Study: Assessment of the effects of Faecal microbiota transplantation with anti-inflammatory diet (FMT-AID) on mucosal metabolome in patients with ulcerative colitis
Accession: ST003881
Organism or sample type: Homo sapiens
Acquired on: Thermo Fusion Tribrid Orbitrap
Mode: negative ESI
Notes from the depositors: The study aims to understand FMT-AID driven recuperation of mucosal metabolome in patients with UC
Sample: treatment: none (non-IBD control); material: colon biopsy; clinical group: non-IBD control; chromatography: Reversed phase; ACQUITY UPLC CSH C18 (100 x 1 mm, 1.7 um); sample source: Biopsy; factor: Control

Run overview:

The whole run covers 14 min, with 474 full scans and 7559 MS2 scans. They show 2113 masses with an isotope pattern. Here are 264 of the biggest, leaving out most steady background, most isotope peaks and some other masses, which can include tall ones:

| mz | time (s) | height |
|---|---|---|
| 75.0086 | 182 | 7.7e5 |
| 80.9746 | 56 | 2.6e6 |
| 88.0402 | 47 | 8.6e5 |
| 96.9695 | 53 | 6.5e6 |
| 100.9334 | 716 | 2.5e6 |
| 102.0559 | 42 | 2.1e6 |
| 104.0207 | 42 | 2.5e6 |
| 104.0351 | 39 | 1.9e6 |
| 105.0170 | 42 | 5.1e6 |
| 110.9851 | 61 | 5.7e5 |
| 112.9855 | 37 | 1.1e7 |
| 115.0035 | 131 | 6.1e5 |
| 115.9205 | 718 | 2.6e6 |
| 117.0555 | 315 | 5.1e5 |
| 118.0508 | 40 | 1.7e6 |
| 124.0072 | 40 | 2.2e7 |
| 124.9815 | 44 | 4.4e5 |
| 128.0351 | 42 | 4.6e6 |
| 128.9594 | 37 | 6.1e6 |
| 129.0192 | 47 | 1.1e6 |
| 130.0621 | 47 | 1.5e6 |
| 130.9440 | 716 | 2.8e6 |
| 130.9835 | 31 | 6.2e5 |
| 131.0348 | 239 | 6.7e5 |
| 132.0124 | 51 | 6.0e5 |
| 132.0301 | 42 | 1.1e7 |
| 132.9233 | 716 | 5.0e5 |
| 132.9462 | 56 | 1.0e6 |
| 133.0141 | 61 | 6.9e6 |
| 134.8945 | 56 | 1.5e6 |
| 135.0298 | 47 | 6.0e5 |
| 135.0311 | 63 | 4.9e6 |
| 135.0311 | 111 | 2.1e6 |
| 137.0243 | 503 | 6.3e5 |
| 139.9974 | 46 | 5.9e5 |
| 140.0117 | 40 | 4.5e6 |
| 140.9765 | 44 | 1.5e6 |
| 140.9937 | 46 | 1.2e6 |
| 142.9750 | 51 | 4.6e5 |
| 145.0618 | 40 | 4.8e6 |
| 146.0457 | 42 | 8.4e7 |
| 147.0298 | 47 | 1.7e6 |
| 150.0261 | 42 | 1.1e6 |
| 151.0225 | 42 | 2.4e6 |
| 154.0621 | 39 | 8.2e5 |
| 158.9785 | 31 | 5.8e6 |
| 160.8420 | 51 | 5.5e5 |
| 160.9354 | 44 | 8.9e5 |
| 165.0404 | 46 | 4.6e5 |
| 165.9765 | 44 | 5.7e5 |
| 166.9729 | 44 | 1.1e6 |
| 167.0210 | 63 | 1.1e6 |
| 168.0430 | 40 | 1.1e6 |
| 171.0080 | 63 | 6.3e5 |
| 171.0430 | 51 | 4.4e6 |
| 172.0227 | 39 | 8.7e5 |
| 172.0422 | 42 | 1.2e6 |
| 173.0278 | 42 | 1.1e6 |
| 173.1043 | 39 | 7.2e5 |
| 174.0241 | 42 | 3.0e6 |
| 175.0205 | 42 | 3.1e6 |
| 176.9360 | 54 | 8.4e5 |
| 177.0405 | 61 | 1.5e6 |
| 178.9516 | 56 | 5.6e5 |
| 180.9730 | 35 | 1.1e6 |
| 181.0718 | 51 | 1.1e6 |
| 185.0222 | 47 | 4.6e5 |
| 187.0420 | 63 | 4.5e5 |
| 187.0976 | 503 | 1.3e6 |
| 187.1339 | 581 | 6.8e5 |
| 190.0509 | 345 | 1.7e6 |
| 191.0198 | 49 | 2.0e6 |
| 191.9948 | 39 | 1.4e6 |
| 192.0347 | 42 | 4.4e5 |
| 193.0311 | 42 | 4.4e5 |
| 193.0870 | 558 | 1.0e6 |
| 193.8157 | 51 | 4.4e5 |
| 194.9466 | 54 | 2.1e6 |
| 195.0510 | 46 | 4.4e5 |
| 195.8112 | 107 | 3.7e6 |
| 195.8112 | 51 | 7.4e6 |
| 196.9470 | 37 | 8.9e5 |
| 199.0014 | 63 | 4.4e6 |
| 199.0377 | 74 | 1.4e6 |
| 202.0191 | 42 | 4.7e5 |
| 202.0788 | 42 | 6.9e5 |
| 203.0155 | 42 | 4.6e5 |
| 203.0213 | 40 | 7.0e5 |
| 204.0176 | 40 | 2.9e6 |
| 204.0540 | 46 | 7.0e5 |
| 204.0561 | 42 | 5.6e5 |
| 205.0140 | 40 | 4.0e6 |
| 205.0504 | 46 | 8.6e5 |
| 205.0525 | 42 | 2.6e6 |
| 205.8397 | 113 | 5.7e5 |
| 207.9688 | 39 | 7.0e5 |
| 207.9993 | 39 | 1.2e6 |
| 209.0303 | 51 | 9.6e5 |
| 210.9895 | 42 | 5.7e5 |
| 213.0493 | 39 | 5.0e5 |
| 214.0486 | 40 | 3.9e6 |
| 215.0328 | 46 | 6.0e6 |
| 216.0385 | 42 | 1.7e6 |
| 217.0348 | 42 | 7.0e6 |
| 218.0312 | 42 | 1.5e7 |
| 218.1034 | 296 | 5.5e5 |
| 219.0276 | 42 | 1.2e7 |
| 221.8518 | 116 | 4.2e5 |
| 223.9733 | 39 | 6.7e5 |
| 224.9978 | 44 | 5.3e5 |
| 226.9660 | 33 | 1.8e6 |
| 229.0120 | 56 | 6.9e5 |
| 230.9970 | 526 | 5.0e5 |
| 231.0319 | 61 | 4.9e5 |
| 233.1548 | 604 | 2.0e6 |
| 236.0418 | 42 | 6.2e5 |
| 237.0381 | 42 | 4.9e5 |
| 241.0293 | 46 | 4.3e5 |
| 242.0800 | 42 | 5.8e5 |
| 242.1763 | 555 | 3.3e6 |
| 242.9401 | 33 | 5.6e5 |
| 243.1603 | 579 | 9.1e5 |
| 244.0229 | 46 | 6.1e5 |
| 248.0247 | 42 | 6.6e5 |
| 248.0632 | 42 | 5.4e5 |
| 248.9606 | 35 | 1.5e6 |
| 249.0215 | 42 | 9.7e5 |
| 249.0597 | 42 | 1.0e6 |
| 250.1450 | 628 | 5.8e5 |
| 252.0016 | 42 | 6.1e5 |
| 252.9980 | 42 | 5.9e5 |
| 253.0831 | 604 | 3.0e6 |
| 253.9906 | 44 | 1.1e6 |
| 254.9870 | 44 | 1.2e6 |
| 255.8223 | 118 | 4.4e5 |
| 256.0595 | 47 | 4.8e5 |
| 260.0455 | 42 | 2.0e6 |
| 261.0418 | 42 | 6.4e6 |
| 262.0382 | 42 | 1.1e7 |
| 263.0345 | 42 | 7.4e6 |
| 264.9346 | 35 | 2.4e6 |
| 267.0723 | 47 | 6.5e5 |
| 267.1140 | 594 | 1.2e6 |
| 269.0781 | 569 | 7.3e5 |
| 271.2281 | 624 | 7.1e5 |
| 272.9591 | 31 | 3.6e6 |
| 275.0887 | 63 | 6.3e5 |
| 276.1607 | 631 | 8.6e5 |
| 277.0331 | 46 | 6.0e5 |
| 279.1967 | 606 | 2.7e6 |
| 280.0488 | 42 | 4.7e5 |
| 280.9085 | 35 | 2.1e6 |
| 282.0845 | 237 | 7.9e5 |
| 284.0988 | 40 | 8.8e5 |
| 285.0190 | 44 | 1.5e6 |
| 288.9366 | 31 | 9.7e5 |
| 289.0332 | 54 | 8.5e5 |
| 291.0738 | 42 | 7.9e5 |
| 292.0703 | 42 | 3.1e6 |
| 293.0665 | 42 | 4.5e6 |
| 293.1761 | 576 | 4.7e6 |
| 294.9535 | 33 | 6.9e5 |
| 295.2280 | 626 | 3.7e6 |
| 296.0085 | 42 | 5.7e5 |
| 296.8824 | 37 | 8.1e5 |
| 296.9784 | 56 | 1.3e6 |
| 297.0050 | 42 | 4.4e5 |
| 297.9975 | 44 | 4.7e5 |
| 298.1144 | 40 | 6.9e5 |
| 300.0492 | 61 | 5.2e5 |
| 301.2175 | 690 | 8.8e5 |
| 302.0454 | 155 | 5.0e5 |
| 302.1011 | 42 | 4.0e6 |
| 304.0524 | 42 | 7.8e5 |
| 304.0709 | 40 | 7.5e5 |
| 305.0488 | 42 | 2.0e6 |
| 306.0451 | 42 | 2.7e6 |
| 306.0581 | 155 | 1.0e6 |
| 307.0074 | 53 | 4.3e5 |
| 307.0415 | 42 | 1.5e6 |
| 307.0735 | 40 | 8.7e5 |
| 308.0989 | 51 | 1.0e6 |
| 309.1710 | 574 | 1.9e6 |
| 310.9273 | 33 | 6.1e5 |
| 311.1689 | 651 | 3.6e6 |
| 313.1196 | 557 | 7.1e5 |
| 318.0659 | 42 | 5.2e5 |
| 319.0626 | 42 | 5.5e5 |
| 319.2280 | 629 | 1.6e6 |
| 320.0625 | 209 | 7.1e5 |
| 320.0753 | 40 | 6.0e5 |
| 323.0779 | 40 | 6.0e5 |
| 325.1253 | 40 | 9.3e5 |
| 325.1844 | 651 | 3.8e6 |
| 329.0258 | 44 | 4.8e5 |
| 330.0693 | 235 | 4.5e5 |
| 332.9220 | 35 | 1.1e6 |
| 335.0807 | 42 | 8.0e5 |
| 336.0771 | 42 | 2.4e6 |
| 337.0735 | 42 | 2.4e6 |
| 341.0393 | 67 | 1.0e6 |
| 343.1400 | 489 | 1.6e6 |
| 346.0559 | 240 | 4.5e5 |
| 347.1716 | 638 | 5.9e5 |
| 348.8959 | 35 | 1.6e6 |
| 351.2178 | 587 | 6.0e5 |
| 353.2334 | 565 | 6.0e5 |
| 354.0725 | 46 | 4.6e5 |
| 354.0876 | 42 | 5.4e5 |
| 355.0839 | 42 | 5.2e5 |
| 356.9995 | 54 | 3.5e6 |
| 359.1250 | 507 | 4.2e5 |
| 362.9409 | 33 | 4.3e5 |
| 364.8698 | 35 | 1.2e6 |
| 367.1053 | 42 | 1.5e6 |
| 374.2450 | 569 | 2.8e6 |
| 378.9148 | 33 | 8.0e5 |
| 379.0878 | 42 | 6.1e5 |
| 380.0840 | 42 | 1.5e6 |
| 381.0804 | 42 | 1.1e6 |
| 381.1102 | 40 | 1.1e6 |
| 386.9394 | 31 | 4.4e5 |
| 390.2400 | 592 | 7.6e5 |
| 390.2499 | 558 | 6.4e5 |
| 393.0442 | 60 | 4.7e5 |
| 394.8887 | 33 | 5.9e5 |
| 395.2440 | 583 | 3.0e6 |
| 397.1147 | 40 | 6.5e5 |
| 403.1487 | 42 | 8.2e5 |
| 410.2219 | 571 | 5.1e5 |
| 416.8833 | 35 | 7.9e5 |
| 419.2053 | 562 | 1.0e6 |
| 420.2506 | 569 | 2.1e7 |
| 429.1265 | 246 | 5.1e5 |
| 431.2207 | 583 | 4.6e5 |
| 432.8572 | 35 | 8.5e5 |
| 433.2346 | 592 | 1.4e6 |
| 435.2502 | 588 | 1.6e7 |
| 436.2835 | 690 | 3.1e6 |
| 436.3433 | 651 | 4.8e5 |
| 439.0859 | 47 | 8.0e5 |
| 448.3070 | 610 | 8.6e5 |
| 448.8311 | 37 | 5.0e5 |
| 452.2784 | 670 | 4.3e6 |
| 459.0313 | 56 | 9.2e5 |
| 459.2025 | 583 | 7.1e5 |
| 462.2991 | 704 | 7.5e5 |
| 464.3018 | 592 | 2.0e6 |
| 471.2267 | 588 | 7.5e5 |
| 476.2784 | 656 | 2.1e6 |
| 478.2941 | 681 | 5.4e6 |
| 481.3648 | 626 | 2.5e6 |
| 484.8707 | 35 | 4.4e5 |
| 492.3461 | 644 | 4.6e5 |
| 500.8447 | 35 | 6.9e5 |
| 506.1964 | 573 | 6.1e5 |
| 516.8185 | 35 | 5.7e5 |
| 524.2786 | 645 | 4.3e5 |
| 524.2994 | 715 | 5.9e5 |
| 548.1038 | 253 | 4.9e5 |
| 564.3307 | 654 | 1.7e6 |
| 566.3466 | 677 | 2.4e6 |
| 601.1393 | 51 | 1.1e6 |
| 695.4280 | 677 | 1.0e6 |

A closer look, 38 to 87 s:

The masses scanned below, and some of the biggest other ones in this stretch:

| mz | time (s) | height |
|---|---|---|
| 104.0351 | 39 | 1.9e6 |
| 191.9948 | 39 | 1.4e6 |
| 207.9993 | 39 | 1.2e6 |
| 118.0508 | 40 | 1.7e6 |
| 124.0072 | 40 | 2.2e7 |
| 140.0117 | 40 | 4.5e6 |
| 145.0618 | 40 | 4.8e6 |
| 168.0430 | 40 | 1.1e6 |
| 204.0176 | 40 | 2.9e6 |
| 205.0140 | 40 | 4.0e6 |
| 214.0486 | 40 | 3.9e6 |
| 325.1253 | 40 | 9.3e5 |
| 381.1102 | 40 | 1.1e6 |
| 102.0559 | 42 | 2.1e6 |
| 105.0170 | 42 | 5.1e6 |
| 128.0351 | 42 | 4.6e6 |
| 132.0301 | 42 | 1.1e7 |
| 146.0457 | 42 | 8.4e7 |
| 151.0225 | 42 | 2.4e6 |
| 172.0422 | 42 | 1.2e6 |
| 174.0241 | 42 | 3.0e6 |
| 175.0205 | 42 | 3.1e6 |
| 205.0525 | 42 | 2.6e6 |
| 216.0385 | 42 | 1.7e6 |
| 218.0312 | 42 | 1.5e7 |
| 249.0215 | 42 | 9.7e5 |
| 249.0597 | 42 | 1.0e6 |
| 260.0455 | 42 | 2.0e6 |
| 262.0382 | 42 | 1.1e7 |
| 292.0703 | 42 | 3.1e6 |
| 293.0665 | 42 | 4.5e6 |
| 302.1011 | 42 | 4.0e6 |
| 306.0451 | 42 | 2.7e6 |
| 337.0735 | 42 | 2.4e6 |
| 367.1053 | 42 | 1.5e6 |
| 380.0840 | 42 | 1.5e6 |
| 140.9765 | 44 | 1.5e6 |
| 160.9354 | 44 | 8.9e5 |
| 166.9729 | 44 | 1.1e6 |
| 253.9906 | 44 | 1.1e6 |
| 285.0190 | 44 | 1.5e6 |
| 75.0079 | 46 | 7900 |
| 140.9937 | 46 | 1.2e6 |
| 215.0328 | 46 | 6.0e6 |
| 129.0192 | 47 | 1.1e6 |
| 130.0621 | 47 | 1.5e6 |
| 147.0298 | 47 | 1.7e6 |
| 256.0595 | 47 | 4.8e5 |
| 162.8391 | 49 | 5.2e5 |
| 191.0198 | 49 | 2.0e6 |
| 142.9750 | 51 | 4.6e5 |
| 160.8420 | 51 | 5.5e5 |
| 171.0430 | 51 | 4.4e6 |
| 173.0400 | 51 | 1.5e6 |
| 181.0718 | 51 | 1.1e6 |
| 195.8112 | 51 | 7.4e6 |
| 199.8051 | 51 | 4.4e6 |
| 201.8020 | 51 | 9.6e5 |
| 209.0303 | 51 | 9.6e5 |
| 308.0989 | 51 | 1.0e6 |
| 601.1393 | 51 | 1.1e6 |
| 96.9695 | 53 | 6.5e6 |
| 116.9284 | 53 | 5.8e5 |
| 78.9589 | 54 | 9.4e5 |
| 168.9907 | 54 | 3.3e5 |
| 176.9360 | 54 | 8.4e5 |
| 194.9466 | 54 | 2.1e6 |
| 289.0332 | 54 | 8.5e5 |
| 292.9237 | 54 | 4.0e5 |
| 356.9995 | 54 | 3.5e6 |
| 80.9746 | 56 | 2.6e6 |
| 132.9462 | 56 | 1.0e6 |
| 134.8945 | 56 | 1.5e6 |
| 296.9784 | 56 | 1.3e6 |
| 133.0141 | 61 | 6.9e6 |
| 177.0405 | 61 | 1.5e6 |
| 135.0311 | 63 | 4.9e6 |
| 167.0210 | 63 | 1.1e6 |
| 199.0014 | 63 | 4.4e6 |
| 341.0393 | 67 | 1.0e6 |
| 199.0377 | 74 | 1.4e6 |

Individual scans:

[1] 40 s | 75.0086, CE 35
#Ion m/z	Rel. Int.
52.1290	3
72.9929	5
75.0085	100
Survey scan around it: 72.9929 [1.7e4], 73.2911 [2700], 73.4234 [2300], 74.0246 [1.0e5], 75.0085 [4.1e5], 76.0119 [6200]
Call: The ion is C2H3O3-. A better scan would help confirm this.

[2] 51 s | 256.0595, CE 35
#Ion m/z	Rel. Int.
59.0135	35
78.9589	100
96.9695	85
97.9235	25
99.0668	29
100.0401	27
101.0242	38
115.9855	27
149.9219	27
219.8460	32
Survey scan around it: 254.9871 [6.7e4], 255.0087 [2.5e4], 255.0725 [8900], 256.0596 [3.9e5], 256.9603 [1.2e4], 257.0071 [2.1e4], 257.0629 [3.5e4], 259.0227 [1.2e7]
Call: [M+Cl]- of C8H15NO6; probably N-acetylglucosamine, CC(=O)NC1C(O)OC(CO)C(O)C1O or a near isomer. A better scan would help confirm this.
Fragment ions:
  m/z 101.0242 C4H5O3-
  m/z 100.0401 C4H6NO2-
  m/z 96.9695 CH2ClO3-
  m/z 78.9589 CClO2-
  m/z 59.0135 C2H3O2-
Candidates for C8H15NO6 [M+Cl]-, with the chance of each:
  N-acetylglucosamine, CC(=O)NC1C(O)OC(CO)C(O)C1O, p=0.30
  none of these, p=0.70

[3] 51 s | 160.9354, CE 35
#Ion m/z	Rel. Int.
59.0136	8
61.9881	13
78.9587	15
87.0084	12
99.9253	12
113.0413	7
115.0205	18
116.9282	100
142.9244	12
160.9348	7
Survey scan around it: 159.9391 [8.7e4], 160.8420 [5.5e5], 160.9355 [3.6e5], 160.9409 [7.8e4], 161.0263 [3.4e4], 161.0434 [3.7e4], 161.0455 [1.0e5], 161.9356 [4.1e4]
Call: Likely inorganic or metal-containing ion. The spectrum may be mixed.

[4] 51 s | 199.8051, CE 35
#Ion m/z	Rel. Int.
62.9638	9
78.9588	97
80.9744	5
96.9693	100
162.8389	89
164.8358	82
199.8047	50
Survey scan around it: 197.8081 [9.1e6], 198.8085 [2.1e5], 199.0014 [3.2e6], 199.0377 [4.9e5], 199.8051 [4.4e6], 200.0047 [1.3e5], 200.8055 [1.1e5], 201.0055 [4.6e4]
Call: Likely inorganic or metal-containing ion.

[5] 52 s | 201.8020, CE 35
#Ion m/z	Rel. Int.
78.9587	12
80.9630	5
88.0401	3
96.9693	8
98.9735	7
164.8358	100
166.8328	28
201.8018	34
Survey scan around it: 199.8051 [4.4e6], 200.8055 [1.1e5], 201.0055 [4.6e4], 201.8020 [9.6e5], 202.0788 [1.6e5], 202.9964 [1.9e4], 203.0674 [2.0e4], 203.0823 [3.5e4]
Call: Likely inorganic or metal-containing ion.

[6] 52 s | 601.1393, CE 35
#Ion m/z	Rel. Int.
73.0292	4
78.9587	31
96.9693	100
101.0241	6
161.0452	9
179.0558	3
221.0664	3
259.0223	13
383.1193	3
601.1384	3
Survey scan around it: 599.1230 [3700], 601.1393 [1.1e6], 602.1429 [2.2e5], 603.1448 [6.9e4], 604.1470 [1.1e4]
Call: Formula candidates: C18H34O20P- 0.72; C29H31O10P2- 0.15; C19H30N4O16P- 0.12. Top candidate: [M-H]- of C18H35O20P. Under C18H34O20P-: assigned ions: 259.0223 C6H12O9P-, 161.0452 C6H9O5-, 101.0241 C4H5O3-, 96.9693 H2O4P-, 78.9587 O3P-, 73.0292 C3H5O2-. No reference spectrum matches.

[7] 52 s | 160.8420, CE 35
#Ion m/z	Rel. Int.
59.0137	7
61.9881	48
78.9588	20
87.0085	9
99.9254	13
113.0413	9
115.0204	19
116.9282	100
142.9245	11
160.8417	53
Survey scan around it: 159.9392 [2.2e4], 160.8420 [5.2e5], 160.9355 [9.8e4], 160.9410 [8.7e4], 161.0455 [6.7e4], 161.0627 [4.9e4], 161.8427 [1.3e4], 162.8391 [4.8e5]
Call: No confident formula. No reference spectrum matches.

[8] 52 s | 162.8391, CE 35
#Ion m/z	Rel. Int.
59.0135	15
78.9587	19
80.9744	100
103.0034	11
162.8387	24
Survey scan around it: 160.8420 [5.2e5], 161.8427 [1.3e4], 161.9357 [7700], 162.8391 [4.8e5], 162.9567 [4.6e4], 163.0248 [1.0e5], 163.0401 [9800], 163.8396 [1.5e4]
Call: Likely inorganic or metal-containing ion.

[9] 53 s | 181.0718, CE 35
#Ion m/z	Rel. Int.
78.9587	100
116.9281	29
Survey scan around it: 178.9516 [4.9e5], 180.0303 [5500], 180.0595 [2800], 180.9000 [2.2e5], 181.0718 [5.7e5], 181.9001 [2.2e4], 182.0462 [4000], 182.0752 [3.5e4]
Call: Best ion formula, uncertain: C6H13O6-. Some main peaks are unassigned, so the spectrum may be mixed.

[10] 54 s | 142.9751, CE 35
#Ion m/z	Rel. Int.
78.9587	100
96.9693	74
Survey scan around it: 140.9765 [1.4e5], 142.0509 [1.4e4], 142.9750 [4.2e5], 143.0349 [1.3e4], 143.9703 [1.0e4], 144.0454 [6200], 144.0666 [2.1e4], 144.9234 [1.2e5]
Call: Best ion formula, uncertain: CH4O6P-.
Fragment ions:
  m/z 96.9693 H2O4P-
  m/z 78.9587 O3P-

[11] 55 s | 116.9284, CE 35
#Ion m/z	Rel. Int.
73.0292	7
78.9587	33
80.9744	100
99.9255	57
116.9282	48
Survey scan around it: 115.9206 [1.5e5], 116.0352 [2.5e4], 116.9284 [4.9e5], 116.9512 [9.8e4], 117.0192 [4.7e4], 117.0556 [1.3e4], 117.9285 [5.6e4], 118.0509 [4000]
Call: Likely inorganic or metal-containing ion.

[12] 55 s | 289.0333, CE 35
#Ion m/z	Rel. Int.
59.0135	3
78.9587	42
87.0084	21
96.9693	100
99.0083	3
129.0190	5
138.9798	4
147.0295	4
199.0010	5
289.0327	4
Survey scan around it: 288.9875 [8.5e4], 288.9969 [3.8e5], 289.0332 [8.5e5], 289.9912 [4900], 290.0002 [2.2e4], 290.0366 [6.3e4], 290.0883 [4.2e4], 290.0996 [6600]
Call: [M-H]- of C7H15O10P; best candidate, uncertain: Sedoheptulose 7-phosphate, O=C(CO)C(O)C(O)C(O)C(O)COP(=O)(O)O. Likely class: Organooxygen compounds.
Fragment ions:
  m/z 289.0327 C7H14O10P- precursor
  m/z 199.0010 C4H8O7P-
  m/z 129.0190 C5H5O4-
  m/z 96.9693 H2O4P-
  m/z 87.0084 C3H3O3-
  m/z 78.9587 O3P-
Candidates for C7H15O10P [M-H]-, with the chance of each:
  Sedoheptulose 7-phosphate, O=C(CO)C(O)C(O)C(O)C(O)COP(=O)(O)O, p=0.56
  O=P(O)(O)OCC1OC(O)(CO)C(O)C(O)C1O, p=0.05
  none of these, p=0.39

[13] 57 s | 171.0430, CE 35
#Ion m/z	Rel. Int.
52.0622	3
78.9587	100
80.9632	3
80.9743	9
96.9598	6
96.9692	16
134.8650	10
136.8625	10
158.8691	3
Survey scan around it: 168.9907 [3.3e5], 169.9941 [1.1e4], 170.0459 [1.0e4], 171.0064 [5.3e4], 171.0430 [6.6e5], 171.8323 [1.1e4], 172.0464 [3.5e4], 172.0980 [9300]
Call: Likely inorganic or metal-containing ion.

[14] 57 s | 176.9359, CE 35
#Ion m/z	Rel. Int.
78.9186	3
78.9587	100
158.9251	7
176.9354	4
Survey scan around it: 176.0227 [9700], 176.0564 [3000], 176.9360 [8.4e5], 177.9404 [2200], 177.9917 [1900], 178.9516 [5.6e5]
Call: Likely inorganic or metal-containing ion. A better scan would help confirm this.

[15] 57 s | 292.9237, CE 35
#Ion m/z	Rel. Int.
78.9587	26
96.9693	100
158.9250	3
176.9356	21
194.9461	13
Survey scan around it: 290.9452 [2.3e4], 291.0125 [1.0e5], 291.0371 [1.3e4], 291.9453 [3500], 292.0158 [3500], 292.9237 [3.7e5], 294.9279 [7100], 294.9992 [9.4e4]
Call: Likely inorganic or metal-containing ion.

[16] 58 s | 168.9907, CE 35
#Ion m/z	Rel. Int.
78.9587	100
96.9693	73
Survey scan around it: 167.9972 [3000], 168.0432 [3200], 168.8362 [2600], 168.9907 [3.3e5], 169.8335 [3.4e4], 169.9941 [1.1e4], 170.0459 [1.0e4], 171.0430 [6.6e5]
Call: Likely Glyceraldehyde 3-phosphate, O=CC(O)COP(=O)(O)O (C3H7O6P, [M-H]-).
Fragment ions:
  m/z 96.9693 H2O4P- dihydrogen phosphate
  m/z 78.9587 O3P- metaphosphate
Candidates for C3H7O6P [M-H]-, with the chance of each:
  Glyceraldehyde 3-phosphate, O=CC(O)COP(=O)(O)O, p=0.72
  none of these, p=0.28

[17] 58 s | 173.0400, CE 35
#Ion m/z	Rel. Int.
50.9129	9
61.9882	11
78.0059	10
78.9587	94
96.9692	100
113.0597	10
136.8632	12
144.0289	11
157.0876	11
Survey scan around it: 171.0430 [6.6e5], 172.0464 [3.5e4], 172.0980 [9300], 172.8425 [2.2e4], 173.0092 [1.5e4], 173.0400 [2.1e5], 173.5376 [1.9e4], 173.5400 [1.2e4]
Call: Likely inorganic or metal-containing ion.

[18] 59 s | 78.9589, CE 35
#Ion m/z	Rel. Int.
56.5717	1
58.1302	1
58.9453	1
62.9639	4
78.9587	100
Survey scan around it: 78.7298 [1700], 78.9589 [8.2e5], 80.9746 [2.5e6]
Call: The ion is O3P-. Possibly formed in the source.

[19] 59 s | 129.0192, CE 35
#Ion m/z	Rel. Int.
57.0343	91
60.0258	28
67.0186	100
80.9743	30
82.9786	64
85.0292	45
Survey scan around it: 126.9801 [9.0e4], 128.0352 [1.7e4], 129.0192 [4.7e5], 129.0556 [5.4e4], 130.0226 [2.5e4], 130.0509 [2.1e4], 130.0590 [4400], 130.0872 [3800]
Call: Likely formula C5H6O4 ([M-H]-, ion C5H5O4-).
Fragment ions:
  m/z 85.0292 C4H5O2-
  m/z 67.0186 C4H3O-
  m/z 57.0343 C3H5O-
Candidates for C5H6O4 [M-H]-, with the chance of each:
  2,3-dihydroxypent-4-ynoic acid, C#CC(O)C(O)C(=O)O, p=0.09
  O=C(O)C(O)=CC=CO (in silico), p=0.07
  none of these, p=0.84

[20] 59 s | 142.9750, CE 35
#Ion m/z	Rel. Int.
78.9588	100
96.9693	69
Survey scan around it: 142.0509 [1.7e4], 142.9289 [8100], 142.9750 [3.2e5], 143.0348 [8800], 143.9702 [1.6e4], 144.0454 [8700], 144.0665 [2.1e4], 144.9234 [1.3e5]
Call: Best ion formula, uncertain: CH4O6P-.
Fragment ions:
  m/z 96.9693 H2O4P-
  m/z 78.9588 O3P-

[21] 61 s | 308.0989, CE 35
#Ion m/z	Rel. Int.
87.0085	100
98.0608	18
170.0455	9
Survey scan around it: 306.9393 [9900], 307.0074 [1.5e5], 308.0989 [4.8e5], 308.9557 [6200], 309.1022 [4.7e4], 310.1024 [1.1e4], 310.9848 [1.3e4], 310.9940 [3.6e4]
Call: N-acetylneuraminate, C11H19NO9, [M-H]-, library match (level 2). SMILES CC(=O)NC1C(O)CC(O)(C(=O)O)OC1C(O)C(O)CO The isomer Aceneuramic acid (CC(=O)NC(C(O)CC(=O)C(=O)O)C(O)C(O)C(O)CO) fits about as well. Belongs to Organooxygen compounds.
Fragment ions:
  m/z 170.0455 C7H8NO4-
  m/z 98.0608 C5H8NO-
  m/z 87.0085 C3H3O3-

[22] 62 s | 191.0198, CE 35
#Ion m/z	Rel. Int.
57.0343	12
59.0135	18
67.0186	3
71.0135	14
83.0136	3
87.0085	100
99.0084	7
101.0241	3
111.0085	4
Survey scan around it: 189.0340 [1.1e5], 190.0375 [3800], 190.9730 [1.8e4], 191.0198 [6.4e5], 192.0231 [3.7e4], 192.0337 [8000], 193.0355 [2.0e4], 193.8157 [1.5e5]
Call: Likely formula C6H8O7 ([M-H]-, ion C6H7O7-).
Fragment ions:
  m/z 99.0084 C4H3O3-
  m/z 87.0085 C3H3O3-
  m/z 71.0135 C3H3O2-
  m/z 59.0135 C2H3O2-
  m/z 57.0343 C3H5O-
Candidates for C6H8O7 [M-H]-, with the chance of each:
  O=C(O)C(=O)C(=O)C(O)C(O)CO, p=0.38
  none of these, p=0.62

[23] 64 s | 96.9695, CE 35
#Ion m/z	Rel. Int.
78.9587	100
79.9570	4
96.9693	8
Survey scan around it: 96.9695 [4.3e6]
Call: The ion is H2O4P-. Possibly formed in the source.
Fragment ions:
  m/z 96.9693 H2O4P- precursor
  m/z 78.9587 O3P-

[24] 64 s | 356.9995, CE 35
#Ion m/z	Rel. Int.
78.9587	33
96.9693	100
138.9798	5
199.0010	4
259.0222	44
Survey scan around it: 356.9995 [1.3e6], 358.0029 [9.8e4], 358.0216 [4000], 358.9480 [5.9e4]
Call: The ion is C6H15O13P2-.
Fragment ions:
  m/z 259.0222 C6H12O9P-
  m/z 138.9798 C2H4O5P-
  m/z 96.9693 H2O4P-
  m/z 78.9587 O3P-

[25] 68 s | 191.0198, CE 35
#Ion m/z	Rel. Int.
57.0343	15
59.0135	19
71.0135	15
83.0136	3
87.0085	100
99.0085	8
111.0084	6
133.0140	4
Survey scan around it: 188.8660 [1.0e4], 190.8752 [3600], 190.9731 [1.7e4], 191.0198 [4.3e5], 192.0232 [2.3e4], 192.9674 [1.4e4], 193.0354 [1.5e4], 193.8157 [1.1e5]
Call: Likely formula C6H8O7 ([M-H]-, ion C6H7O7-).
Fragment ions:
  m/z 133.0140 C4H5O5-
  m/z 111.0084 C5H3O3-
  m/z 99.0085 C4H3O3-
  m/z 87.0085 C3H3O3-
  m/z 71.0135 C3H3O2-
  m/z 59.0135 C2H3O2-
  m/z 57.0343 C3H5O-
Candidates for C6H8O7 [M-H]-, with the chance of each:
  O=C(O)C(=O)C(=O)C(O)C(O)CO, p=0.38
  none of these, p=0.62

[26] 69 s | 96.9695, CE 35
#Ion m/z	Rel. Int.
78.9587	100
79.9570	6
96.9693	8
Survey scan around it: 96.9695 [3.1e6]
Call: Elutes with scan 24, which has this ion among its fragments, so it may be a piece formed before the scan. Without that clue: The ion is H2O4P-. Possibly formed in the source.
Fragment ions:
  m/z 96.9693 H2O4P- precursor
  m/z 78.9587 O3P-

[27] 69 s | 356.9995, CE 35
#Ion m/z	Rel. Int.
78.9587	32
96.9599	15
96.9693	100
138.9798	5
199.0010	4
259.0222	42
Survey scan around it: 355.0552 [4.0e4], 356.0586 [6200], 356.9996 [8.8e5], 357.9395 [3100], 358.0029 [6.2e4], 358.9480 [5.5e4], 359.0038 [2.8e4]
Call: The ion is C6H15O13P2-.
Fragment ions:
  m/z 259.0222 C6H12O9P-
  m/z 138.9798 C2H4O5P-
  m/z 96.9693 H2O4P-
  m/z 78.9587 O3P-

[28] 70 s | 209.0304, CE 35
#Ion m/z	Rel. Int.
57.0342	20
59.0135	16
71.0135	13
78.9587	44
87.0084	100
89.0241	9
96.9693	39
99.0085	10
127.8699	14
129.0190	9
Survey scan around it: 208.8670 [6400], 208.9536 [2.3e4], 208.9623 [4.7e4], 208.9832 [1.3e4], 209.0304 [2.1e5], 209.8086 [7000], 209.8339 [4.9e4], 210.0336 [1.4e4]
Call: Likely formula C6H10O8 ([M-H]-, ion C6H9O8-).
Fragment ions:
  m/z 129.0190 C5H5O4-
  m/z 99.0085 C4H3O3-
  m/z 89.0241 C3H5O3-
  m/z 87.0084 C3H3O3-
  m/z 71.0135 C3H3O2-
  m/z 59.0135 C2H3O2-
  m/z 57.0342 C3H5O-
Candidates for C6H10O8 [M-H]-, with the chance of each:
  2-hydroxy-2-(1,2,3-trihydroxypropyl)propanedioic acid, O=C(O)C(O)(C(=O)O)C(O)C(O)CO, p=0.08
  O=C(O)C(=O)C(O)C(O)C(O)C(O)O (in silico), p=0.05
  none of these, p=0.87

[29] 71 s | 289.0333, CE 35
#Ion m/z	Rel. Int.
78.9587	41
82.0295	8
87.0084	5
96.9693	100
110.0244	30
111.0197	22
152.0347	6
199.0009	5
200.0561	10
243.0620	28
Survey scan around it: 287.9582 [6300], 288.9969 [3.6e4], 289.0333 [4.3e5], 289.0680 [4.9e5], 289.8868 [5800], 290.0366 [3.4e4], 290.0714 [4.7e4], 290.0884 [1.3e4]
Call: Likely formula C7H15O10P ([M-H]-, ion C7H14O10P-). Likely class: Organooxygen compounds.
Fragment ions:
  m/z 199.0009 C4H8O7P-
  m/z 96.9693 H2O4P-
  m/z 87.0084 C3H3O3-
  m/z 78.9587 O3P-

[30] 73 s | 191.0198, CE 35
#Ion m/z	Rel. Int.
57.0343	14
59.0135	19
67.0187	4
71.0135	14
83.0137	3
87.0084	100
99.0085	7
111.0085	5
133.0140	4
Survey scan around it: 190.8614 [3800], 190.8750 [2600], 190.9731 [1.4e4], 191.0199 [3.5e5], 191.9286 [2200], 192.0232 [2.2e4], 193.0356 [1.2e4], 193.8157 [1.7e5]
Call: Likely formula C6H8O7 ([M-H]-, ion C6H7O7-).
Fragment ions:
  m/z 111.0085 C5H3O3-
  m/z 99.0085 C4H3O3-
  m/z 87.0084 C3H3O3-
  m/z 71.0135 C3H3O2-
  m/z 59.0135 C2H3O2-
  m/z 57.0343 C3H5O-
Candidates for C6H8O7 [M-H]-, with the chance of each:
  O=C(O)C(=O)C(=O)C(O)C(O)CO, p=0.38
  none of these, p=0.62

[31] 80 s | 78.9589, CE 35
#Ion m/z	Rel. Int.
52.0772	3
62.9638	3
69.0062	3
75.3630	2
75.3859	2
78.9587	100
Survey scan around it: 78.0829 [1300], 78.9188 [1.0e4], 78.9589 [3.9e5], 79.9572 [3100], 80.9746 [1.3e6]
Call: This mass peaks at the same time as that of scan 23, which has this ion among its fragments, so it may be a piece broken off in the ion source. Without that clue: The ion is O3P-. Possibly formed in the source.

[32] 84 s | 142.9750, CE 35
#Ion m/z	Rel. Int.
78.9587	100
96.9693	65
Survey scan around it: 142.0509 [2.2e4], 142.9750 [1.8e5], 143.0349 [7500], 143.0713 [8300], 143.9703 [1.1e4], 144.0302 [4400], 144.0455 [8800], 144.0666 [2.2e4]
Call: Best ion formula, uncertain: CH4O6P-.
Fragment ions:
  m/z 96.9693 H2O4P-
  m/z 78.9587 O3P-

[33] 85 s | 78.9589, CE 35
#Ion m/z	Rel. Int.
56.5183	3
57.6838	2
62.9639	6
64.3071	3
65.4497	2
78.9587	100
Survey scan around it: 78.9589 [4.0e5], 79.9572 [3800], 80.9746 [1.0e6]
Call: This mass peaks at the same time as that of scan 23, which has this ion among its fragments, so it may be a piece broken off in the ion source. Going by this scan only: The ion is O3P-. Possibly formed in the source.

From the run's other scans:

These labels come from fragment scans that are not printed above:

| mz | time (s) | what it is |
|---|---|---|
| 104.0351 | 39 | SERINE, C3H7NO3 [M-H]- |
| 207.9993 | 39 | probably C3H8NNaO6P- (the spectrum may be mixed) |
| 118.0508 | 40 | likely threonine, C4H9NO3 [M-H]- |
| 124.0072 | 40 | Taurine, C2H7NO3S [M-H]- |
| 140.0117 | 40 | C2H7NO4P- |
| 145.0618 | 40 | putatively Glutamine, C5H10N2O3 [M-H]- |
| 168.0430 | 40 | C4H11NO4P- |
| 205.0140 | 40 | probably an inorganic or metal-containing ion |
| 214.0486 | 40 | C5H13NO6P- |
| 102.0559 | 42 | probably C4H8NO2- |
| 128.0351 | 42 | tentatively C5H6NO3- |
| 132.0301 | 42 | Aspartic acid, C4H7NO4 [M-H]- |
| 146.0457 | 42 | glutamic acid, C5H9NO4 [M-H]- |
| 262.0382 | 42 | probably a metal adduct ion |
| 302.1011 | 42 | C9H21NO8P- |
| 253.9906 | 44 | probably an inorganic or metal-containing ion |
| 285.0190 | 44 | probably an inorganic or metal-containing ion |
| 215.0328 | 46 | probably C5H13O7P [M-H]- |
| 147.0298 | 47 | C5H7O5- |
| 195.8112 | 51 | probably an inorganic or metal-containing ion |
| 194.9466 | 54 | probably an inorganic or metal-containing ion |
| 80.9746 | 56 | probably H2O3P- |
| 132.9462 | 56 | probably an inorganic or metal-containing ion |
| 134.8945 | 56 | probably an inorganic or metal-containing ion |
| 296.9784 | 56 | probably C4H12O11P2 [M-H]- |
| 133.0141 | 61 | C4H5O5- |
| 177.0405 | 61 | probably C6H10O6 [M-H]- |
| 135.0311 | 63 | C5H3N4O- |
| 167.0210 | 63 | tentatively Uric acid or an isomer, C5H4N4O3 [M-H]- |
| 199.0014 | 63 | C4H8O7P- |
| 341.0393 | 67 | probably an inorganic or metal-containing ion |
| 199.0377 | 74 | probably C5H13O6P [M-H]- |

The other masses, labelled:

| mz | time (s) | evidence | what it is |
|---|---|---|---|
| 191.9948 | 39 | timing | probably [M-H+HCOONa]- of the molecule that gives 124.0072 (Taurine) |
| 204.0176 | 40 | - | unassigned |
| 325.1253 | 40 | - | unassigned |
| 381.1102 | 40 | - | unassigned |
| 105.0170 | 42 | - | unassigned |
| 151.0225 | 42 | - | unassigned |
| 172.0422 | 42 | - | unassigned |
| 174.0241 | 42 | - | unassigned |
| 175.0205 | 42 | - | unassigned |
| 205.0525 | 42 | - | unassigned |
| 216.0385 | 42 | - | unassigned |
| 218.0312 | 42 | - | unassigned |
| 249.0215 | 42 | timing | probably [2M-H]- of the molecule that gives 124.0072 (Taurine) |
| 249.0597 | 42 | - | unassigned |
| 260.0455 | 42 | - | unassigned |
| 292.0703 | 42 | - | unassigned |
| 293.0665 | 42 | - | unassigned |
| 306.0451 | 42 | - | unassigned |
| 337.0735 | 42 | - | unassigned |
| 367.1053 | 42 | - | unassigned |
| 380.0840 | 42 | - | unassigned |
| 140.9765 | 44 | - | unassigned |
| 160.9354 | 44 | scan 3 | probably an inorganic or metal-containing ion |
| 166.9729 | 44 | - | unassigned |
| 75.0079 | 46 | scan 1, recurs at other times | probably C2H3O3- (perhaps background, or a peak's tail) |
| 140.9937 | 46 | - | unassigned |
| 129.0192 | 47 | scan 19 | probably C5H6O4 [M-H]- |
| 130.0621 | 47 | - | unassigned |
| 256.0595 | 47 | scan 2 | likely N-acetylglucosamine or an isomer, C8H15NO6 [M+Cl]- |
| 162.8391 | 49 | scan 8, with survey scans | probably an isotope peak of 160.8420 |
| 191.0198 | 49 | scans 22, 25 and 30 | probably C6H8O7 [M-H]- |
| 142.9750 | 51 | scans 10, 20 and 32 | tentatively CH4O6P- |
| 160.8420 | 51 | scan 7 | unassigned |
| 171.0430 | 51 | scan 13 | probably an inorganic or metal-containing ion |
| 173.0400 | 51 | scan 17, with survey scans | probably an isotope peak of 171.0430 |
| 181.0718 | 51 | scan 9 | tentatively C6H13O6- (the spectrum may be mixed) |
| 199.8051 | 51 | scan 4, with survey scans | probably an isotope peak of 197.8081 |
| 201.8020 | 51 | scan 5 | probably an inorganic or metal-containing ion |
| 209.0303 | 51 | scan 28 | probably C6H10O8 [M-H]- |
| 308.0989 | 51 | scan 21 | putatively N-acetylneuraminate or an isomer, C11H19NO9 [M-H]- |
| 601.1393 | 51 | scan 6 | unassigned |
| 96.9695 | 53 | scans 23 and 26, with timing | H2O4P-, probably an in-source fragment of the molecule that gives 356.9995 (C6H15O13P2-) |
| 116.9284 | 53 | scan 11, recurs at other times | probably an inorganic or metal-containing ion (perhaps background, or a peak's tail) |
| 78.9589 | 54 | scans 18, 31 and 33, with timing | O3P-, probably an in-source fragment of the molecule that gives 96.9695 (H2O4P-) |
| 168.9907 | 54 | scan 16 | likely Glyceraldehyde 3-phosphate, C3H7O6P [M-H]- |
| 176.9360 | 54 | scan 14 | probably an inorganic or metal-containing ion |
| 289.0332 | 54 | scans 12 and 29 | tentatively Sedoheptulose 7-phosphate, C7H15O10P [M-H]- |
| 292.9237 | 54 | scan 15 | probably an inorganic or metal-containing ion |
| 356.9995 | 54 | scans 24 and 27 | C6H15O13P2- |

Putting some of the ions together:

- At 40 s, 3 masses probably come from one molecule, Taurine (C2H7NO3S): 124.0072 [M-H]-, 191.9948 [M-H+HCOONa]- and 249.0215 [2M-H]-.